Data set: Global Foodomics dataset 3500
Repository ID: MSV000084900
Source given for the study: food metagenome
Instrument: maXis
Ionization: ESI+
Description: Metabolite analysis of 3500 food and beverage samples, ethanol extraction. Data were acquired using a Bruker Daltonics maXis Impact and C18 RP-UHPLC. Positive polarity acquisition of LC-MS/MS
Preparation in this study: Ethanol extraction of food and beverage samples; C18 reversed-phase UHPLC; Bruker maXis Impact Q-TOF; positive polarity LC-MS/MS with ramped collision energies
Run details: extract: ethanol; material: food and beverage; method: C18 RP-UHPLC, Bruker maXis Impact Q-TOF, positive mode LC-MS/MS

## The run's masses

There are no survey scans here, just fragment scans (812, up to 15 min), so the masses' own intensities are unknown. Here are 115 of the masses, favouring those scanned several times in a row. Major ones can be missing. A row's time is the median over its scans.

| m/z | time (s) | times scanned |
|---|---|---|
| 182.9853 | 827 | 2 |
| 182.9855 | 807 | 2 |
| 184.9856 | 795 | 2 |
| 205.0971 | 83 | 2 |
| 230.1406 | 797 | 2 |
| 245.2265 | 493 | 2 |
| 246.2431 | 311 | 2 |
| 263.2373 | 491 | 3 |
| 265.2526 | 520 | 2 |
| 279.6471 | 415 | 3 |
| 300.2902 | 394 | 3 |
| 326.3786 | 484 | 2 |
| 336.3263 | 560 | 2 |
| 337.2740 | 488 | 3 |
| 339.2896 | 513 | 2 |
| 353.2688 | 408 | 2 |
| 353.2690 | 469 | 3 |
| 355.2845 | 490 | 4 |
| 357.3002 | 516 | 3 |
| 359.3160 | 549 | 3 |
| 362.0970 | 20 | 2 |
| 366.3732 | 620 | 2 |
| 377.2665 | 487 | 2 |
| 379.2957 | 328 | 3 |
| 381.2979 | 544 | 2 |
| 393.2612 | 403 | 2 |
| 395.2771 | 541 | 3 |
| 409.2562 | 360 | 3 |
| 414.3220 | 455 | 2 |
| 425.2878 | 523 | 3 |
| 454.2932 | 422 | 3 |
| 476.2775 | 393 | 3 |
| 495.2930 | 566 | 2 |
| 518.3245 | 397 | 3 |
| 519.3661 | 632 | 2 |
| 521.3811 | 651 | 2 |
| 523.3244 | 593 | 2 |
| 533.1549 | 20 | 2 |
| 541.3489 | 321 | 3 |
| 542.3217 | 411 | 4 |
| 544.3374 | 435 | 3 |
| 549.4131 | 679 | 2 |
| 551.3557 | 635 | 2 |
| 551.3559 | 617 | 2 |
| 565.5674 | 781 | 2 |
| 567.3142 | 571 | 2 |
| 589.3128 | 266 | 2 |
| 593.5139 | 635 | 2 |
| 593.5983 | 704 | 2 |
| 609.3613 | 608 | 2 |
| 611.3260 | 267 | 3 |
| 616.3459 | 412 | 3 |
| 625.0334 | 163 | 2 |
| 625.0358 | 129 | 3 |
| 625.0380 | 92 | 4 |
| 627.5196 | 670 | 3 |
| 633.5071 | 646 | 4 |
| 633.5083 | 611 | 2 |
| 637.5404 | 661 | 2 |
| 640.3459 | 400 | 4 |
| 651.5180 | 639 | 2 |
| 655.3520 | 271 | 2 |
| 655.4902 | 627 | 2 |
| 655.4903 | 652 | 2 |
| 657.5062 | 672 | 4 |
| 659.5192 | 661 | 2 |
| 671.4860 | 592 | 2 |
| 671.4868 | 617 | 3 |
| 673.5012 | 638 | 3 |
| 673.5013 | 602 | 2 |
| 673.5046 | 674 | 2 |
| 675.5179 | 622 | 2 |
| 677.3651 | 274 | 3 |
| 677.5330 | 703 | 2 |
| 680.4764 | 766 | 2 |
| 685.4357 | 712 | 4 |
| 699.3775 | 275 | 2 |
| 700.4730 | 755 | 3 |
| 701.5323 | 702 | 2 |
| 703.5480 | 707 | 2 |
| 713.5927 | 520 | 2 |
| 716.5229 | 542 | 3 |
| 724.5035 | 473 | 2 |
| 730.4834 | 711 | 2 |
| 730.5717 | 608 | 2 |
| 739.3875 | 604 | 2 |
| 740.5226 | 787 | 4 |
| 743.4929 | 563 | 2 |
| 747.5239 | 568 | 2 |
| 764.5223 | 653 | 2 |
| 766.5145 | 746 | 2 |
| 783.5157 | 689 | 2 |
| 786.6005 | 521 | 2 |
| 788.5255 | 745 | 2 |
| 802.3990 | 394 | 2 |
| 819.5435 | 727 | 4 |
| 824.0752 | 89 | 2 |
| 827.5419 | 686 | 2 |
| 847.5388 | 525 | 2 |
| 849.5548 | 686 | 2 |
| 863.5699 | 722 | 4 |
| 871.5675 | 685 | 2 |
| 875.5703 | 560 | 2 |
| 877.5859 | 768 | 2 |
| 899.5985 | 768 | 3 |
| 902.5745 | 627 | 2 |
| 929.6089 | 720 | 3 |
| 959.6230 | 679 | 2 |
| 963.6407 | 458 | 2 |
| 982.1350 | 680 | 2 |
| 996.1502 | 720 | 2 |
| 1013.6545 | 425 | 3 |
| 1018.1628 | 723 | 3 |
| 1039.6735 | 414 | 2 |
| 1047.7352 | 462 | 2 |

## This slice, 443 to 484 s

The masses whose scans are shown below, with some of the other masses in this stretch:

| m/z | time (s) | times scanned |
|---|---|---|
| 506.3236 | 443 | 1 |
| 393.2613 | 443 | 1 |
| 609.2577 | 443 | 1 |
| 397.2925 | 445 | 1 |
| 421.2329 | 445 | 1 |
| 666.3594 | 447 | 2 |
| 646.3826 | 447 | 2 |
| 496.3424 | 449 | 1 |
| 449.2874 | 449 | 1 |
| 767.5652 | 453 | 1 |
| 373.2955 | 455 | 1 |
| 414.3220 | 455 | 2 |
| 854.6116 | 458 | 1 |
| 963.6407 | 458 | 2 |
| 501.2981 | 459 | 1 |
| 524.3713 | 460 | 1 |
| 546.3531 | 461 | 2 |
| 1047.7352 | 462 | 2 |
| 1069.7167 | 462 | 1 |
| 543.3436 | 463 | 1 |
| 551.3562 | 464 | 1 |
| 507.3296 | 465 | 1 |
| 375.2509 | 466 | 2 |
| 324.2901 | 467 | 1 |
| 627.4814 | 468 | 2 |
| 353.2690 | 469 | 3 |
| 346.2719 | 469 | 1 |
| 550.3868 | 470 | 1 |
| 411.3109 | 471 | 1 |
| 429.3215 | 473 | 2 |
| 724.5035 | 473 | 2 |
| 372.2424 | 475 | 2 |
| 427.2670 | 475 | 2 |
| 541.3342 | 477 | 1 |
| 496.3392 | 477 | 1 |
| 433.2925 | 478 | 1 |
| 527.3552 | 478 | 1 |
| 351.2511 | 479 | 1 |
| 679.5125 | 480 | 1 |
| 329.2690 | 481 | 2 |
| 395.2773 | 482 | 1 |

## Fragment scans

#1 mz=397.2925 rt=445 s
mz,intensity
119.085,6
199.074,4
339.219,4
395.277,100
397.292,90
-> Ranked ion formulas (unconfirmed): C27H41S+ 0.13.

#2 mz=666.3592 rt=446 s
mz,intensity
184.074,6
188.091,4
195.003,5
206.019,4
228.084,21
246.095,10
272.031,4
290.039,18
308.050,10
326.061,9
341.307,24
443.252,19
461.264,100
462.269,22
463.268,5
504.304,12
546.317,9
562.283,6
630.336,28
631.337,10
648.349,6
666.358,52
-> Ion C29H58NNaO12P+, likely [M+Na]+ of C29H58NO12P; structure open. Estimated probability 0.96. Class: Glycerophospholipids.
Candidates for C29H58NO12P [M+Na]+, with the chance of each:
  0.11 CCCCCCCCCCCCCCCCCC(=O)OCC(O)COP(=O)(O)OCCNCC1(O)OCC(O)C(O)C1O
  0.05 CCCCCCCCCCCCCCCCCC(=O)OCC(O)COP(=O)(O)OCCNC1OC(CO)C(O)C(O)C1O (in silico)
  0.04 CCCCCCCCCCCCCCCCCC(=O)OC(CO)COP(=O)(O)OCCNCC1(O)OCC(O)C(O)C1O
  0.80 something else
Assigned peaks:
  195.003: C3H9NaO6P+
  206.019: C4H10NNaO5P+
  228.084: C8H15NNaO5+
  246.095: C8H17NNaO6+
  341.307: C21H41O3+
  461.264: C21H43NaO7P+
  546.317: C25H50NNaO8P+
  648.349: C29H56NNaO11P+
  666.358: precursor

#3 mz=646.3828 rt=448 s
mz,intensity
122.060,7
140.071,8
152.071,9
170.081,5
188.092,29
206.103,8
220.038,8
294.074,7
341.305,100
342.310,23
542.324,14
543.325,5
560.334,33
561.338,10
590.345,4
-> By mass alone: 152.071 C8H10NO2+, 140.071 C7H10NO2+, 122.060 C7H8NO+.

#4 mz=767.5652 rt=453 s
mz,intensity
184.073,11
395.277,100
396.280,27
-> Ion formula probably C42H80NaO10+. Estimated probability 0.74.
Assigned peaks:
  395.277: C21H40NaO5+

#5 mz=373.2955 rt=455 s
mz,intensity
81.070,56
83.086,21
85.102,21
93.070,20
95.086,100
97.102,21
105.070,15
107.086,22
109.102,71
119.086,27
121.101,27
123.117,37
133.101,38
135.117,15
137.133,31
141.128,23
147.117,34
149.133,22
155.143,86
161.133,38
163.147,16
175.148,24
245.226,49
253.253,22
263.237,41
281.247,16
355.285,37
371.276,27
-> A weak lead: MG 18:1;O, C21H40O5, [M+H]+. Estimated probability 0.68.
Assigned peaks:
  81.070: C6H9+
  83.086: C6H11+
  85.102: C6H13+
  93.070: C7H9+
  95.086: C7H11+
  97.102: C7H13+
  105.070: C8H9+
  107.086: C8H11+
  109.102: C8H13+
  119.086: C9H11+
  121.101: C9H13+
  123.117: C9H15+
  133.101: C10H13+
  135.117: C10H15+
  137.133: C10H17+
  141.128: C9H17O+
  147.117: C11H15+
  149.133: C11H17+
  155.143: C10H19O+
  161.133: C12H17+
  175.148: C13H19+
  253.253: C17H33O+
  263.237: C18H31O+
  281.247: C18H33O2+
  355.285: C21H39O4+

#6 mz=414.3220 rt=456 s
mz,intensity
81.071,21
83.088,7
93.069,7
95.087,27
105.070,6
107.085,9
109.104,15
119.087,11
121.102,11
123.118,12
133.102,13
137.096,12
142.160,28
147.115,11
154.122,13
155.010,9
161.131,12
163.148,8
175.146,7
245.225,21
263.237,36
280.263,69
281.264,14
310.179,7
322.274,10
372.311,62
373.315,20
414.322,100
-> Ion C23H44NO5+, likely [M+H]+ of C23H43NO5; structure open. Estimated probability 0.77.
Assigned peaks:
  81.071: C6H9+
  93.069: C7H9+
  95.087: C7H11+
  105.070: C8H9+
  121.102: C9H13+
  123.118: C9H15+
  133.102: C10H13+
  137.096: C9H13O+
  142.160: C9H20N+
  154.122: C9H16NO+
  163.148: C12H19+
  263.237: C18H31O+
  280.263: C18H34NO+
  322.274: C20H36NO2+
  372.311: C21H42NO4+
  414.322: precursor

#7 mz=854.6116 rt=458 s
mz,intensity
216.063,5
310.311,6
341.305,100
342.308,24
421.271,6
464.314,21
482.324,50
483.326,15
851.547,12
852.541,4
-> Ion formula probably C44H89NO12P+. Estimated probability 0.74.
Assigned peaks:
  216.063: C5H15NO6P+
  310.311: C20H40NO+
  341.305: C21H41O3+
  421.271: C21H42O6P+
  464.314: C23H47NO6P+
  482.324: C23H49NO7P+

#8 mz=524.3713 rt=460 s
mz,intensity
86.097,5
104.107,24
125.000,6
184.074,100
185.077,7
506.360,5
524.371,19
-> Level 3: LPC 18:0 | C26H54NO7P | [M+H]+.
Assigned peaks:
  86.097: C5H12N+
  104.107: C5H14NO+
  125.000: C2H6O4P+
  184.074: C5H15NO4P+
  506.360: C26H53NO6P+
  524.371: precursor

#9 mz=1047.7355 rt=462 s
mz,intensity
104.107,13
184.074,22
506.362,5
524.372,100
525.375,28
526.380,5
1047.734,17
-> Appears at about the same time as scan 8, and the two masses fit one molecule, C26H54NO7P, as [M+H]+ there and [2M+H]+ here. The ion is then C52H109N2O14P2+.

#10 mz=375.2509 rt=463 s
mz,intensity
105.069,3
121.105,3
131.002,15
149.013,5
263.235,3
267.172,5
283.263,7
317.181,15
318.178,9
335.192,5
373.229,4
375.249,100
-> Ion formula C21H36NaO4+; adduct and structure open. Another ion of the same compound would help confirm this.

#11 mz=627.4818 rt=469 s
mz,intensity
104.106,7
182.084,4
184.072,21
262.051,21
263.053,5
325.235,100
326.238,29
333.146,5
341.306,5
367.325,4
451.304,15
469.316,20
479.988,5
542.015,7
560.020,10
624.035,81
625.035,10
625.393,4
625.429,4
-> Ion formula C34H68NaO8+; adduct and structure open. Some main peaks are unassigned, so the spectrum may be mixed.

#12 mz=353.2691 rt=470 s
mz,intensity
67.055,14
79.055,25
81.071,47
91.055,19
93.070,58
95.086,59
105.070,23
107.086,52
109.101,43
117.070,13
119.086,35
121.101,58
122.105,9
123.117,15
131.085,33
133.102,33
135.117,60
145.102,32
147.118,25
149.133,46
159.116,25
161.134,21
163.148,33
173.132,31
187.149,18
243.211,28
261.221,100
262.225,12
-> Ion formula C21H37O4+; adduct and structure open. Estimated probability 1.00. Class: Fatty Acyls.
Assigned peaks:
  67.055: C5H7+
  79.055: C6H7+
  81.071: C6H9+
  91.055: C7H7+
  93.070: C7H9+
  95.086: C7H11+
  105.070: C8H9+
  107.086: C8H11+
  109.101: C8H13+
  117.070: C9H9+
  119.086: C9H11+
  121.101: C9H13+
  123.117: C9H15+
  131.085: C10H11+
  133.102: C10H13+
  135.117: C10H15+
  145.102: C11H13+
  147.118: C11H15+
  149.133: C11H17+
  159.116: C12H15+
  163.148: C12H19+
  173.132: C13H17+
  187.149: C14H19+
  243.211: C18H27+

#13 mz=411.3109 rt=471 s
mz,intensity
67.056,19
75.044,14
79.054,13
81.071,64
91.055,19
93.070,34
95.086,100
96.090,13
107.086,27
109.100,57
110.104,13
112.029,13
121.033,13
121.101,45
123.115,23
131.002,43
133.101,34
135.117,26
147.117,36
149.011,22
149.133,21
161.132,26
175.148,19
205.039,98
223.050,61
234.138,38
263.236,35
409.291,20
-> Ion formula C24H43O5+; adduct and structure open. Estimated probability 0.92.
Assigned peaks:
  75.044: C3H7O2+
  79.054: C6H7+
  81.071: C6H9+
  91.055: C7H7+
  93.070: C7H9+
  95.086: C7H11+
  107.086: C8H11+
  121.101: C9H13+
  133.101: C10H13+
  135.117: C10H15+
  147.117: C11H15+
  149.133: C11H17+
  161.132: C12H17+
  175.148: C13H19+
  263.236: C18H31O+

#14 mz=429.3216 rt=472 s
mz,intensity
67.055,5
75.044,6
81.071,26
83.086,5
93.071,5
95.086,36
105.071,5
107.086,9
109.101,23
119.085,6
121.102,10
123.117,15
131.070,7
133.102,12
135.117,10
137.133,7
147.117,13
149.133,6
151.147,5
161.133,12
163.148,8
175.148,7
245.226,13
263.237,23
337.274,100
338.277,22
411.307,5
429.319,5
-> Ion C24H45O6+, likely [M+H]+ of C24H44O6; structure open. Estimated probability 0.99.
Candidates for C24H44O6 [M+H]+, with the chance of each:
  0.17 CCCCCC=CCC=CCCCCCCCC(=O)OCC(O)COCC(O)CO (in silico)
  0.11 CCCCCC=CCC=CCCCCCCCC(=O)OCC(CO)OCC(O)CO
  0.72 something else
Assigned peaks:
  67.055: C5H7+
  75.044: C3H7O2+
  81.071: C6H9+
  83.086: C6H11+
  93.071: C7H9+
  95.086: C7H11+
  107.086: C8H11+
  109.101: C8H13+
  121.102: C9H13+
  123.117: C9H15+
  131.070: C6H11O3+
  133.102: C10H13+
  135.117: C10H15+
  137.133: C10H17+
  147.117: C11H15+
  149.133: C11H17+
  161.133: C12H17+
  163.148: C12H19+
  175.148: C13H19+
  263.237: C18H31O+
  337.274: C21H37O3+
  429.319: precursor

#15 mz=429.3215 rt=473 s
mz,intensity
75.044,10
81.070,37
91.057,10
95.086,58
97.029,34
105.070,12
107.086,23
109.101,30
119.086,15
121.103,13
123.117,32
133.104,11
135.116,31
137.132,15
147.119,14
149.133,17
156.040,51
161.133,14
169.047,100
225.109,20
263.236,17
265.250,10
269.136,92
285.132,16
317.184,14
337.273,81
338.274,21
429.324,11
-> Ion formula probably C24H45O6+.

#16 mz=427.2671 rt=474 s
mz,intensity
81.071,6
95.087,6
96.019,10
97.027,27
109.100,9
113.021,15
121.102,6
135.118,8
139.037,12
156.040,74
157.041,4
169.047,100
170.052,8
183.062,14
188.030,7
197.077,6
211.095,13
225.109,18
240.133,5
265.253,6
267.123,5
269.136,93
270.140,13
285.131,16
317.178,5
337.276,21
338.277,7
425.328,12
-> Ion formula probably C21H40NaO7+. Estimated probability 0.72.
Assigned peaks:
  97.027: C3H6NaO2+
  113.021: C3H6NaO3+
  121.102: C9H13+
  139.037: C5H8NaO3+
  169.047: C6H10NaO4+
  183.062: C7H12NaO4+
  211.095: C9H16NaO4+
  225.109: C10H18NaO4+
  265.253: C18H33O+
  269.136: C12H22NaO5+
  285.131: C12H22NaO6+

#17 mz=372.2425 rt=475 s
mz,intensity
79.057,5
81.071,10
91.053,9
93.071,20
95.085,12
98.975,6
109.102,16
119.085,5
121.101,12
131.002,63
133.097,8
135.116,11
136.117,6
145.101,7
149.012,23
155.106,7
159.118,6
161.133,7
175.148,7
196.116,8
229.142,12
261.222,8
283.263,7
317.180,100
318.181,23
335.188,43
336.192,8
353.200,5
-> By mass alone: 161.133 C12H17+, 145.101 C11H13+, 119.085 C9H11+, 109.102 C8H13+.

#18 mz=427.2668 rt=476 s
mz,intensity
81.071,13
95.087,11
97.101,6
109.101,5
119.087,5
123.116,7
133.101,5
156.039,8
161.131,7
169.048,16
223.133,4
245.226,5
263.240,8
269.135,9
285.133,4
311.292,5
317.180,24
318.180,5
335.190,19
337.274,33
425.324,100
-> Ion formula probably C21H40NaO7+. A better scan would help confirm this. Some main peaks are unassigned, so the spectrum may be mixed.

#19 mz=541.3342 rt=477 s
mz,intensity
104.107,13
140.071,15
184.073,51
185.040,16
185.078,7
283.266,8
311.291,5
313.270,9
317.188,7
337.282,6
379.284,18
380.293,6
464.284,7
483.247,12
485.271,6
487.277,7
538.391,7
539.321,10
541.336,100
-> Precursor loses C4H8 to 485.271. By mass alone: 140.071 C7H10NO2+, 104.107 C5H14NO+.

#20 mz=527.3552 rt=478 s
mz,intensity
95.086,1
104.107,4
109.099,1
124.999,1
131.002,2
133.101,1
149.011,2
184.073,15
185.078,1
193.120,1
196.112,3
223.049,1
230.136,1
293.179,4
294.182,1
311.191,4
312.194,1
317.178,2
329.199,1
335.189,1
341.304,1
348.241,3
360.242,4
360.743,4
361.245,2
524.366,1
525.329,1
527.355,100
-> By mass alone: 133.101 C10H13+, 104.107 C5H14NO+.

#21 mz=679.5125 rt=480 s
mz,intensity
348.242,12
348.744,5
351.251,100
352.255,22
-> [2M+Na]+ of MG 16:1, C19H36O4. Another ion of the same compound would help confirm this. Estimated probability 0.91.
Assigned peaks:
  351.251: C19H36NaO4+

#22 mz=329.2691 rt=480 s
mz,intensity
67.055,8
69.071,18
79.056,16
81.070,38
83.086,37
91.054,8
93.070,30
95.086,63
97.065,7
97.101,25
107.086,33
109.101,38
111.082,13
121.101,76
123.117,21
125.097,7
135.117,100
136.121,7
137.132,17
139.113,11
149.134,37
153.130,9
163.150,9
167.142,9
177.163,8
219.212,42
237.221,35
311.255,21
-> Comes out with scan 21, and together they fit one molecule, C19H36O4, as [2M+Na]+ there and [M+H]+ here. That would make the ion C19H37O4+.
Assigned peaks:
  67.055: C5H7+
  69.071: C5H9+
  81.070: C6H9+
  83.086: C6H11+
  91.054: C7H7+
  93.070: C7H9+
  95.086: C7H11+
  97.065: C6H9O+
  97.101: C7H13+
  107.086: C8H11+
  109.101: C8H13+
  121.101: C9H13+
  123.117: C9H15+
  125.097: C8H13O+
  135.117: C10H15+
  139.113: C9H15O+
  149.134: C11H17+

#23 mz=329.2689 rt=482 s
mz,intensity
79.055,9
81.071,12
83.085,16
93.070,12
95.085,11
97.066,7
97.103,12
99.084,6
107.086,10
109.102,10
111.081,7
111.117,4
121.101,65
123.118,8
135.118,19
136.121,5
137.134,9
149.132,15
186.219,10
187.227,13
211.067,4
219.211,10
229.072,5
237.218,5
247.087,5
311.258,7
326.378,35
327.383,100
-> Comes out with scan 21, and the two masses fit one molecule, C19H36O4, as [2M+Na]+ there and [M+H]+ here. The ion is then C19H37O4+.

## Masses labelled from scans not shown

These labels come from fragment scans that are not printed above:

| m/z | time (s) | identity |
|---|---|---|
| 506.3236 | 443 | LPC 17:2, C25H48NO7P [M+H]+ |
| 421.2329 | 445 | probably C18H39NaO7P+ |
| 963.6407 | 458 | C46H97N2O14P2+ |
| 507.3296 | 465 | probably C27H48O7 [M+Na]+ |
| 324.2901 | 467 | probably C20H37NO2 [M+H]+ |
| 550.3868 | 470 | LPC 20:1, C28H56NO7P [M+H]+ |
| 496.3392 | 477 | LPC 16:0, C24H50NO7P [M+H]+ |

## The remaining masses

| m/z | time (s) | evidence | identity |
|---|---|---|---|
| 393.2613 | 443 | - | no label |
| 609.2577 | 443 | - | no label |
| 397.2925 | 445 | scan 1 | no label |
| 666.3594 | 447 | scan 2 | probably C29H58NO12P [M+Na]+ |
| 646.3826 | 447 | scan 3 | no label |
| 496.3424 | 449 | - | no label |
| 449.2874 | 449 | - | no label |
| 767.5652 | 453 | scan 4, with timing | probably [2M+Na]+ of the molecule that gives 373.2955 (tentatively MG 18:1;O) |
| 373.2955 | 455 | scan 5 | tentatively MG 18:1;O, C21H40O5 [M+H]+ |
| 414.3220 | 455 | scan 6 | probably C23H43NO5 [M+H]+ |
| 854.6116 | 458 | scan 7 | tentatively C44H89NO12P+ |
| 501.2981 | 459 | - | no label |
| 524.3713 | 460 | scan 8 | LPC 18:0, C26H54NO7P [M+H]+ |
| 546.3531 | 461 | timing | probably [M+Na]+ of the molecule that gives 524.3713 (LPC 18:0) |
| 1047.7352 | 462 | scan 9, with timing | probably [2M+H]+ of the molecule that gives 524.3713 (LPC 18:0) |
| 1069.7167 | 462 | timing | probably [2M+Na]+ of the molecule that gives 524.3713 (LPC 18:0) |
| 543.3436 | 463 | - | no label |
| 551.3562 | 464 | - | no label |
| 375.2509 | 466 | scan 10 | probably C21H36NaO4+ |
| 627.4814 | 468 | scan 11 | probably C34H68NaO8+ (the spectrum may be mixed) |
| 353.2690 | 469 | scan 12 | C21H37O4+ |
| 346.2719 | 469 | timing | probably [M+Na]+ of the molecule that gives 324.2901 (C20H37NO2) |
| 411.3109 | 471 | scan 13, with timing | probably [M+H-H2O]+ of the molecule that gives 429.3215 (C24H44O6) |
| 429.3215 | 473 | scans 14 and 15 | probably C24H44O6 [M+H]+ |
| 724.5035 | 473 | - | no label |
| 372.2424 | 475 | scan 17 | no label |
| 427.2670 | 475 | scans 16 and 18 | tentatively C21H40NaO7+ |
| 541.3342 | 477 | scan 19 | no label |
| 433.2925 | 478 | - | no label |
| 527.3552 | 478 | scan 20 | no label |
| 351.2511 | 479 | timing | probably [M+Na]+ of the molecule that gives 679.5125 (likely MG 16:1) |
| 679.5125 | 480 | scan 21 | likely MG 16:1, C19H36O4 [2M+Na]+ |
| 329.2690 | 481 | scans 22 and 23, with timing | probably [M+H]+ of the molecule that gives 679.5125 (likely MG 16:1) |
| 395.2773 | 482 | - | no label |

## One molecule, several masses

- At 455 s, 2 masses probably come from one molecule, tentatively MG 18:1;O (C21H40O5): 373.2955 [M+H]+ and 767.5652 [2M+Na]+.
- At 460 s, 4 masses probably come from one molecule, LPC 18:0 (C26H54NO7P): 524.3713 [M+H]+, 546.3531 [M+Na]+, 1047.7352 [2M+H]+ and 1069.7167 [2M+Na]+.
- At 467 s, 2 masses probably come from one molecule, C20H37NO2: 324.2901 [M+H]+ and 346.2719 [M+Na]+.
- At 473 s, 2 masses probably come from one molecule, C24H44O6: 429.3215 [M+H]+ and 411.3109 [M+H-H2O]+.
- At 480 s, 3 masses probably come from one molecule, likely MG 16:1 (C19H36O4): 679.5125 [2M+Na]+, 329.2690 [M+H]+ and 351.2511 [M+Na]+.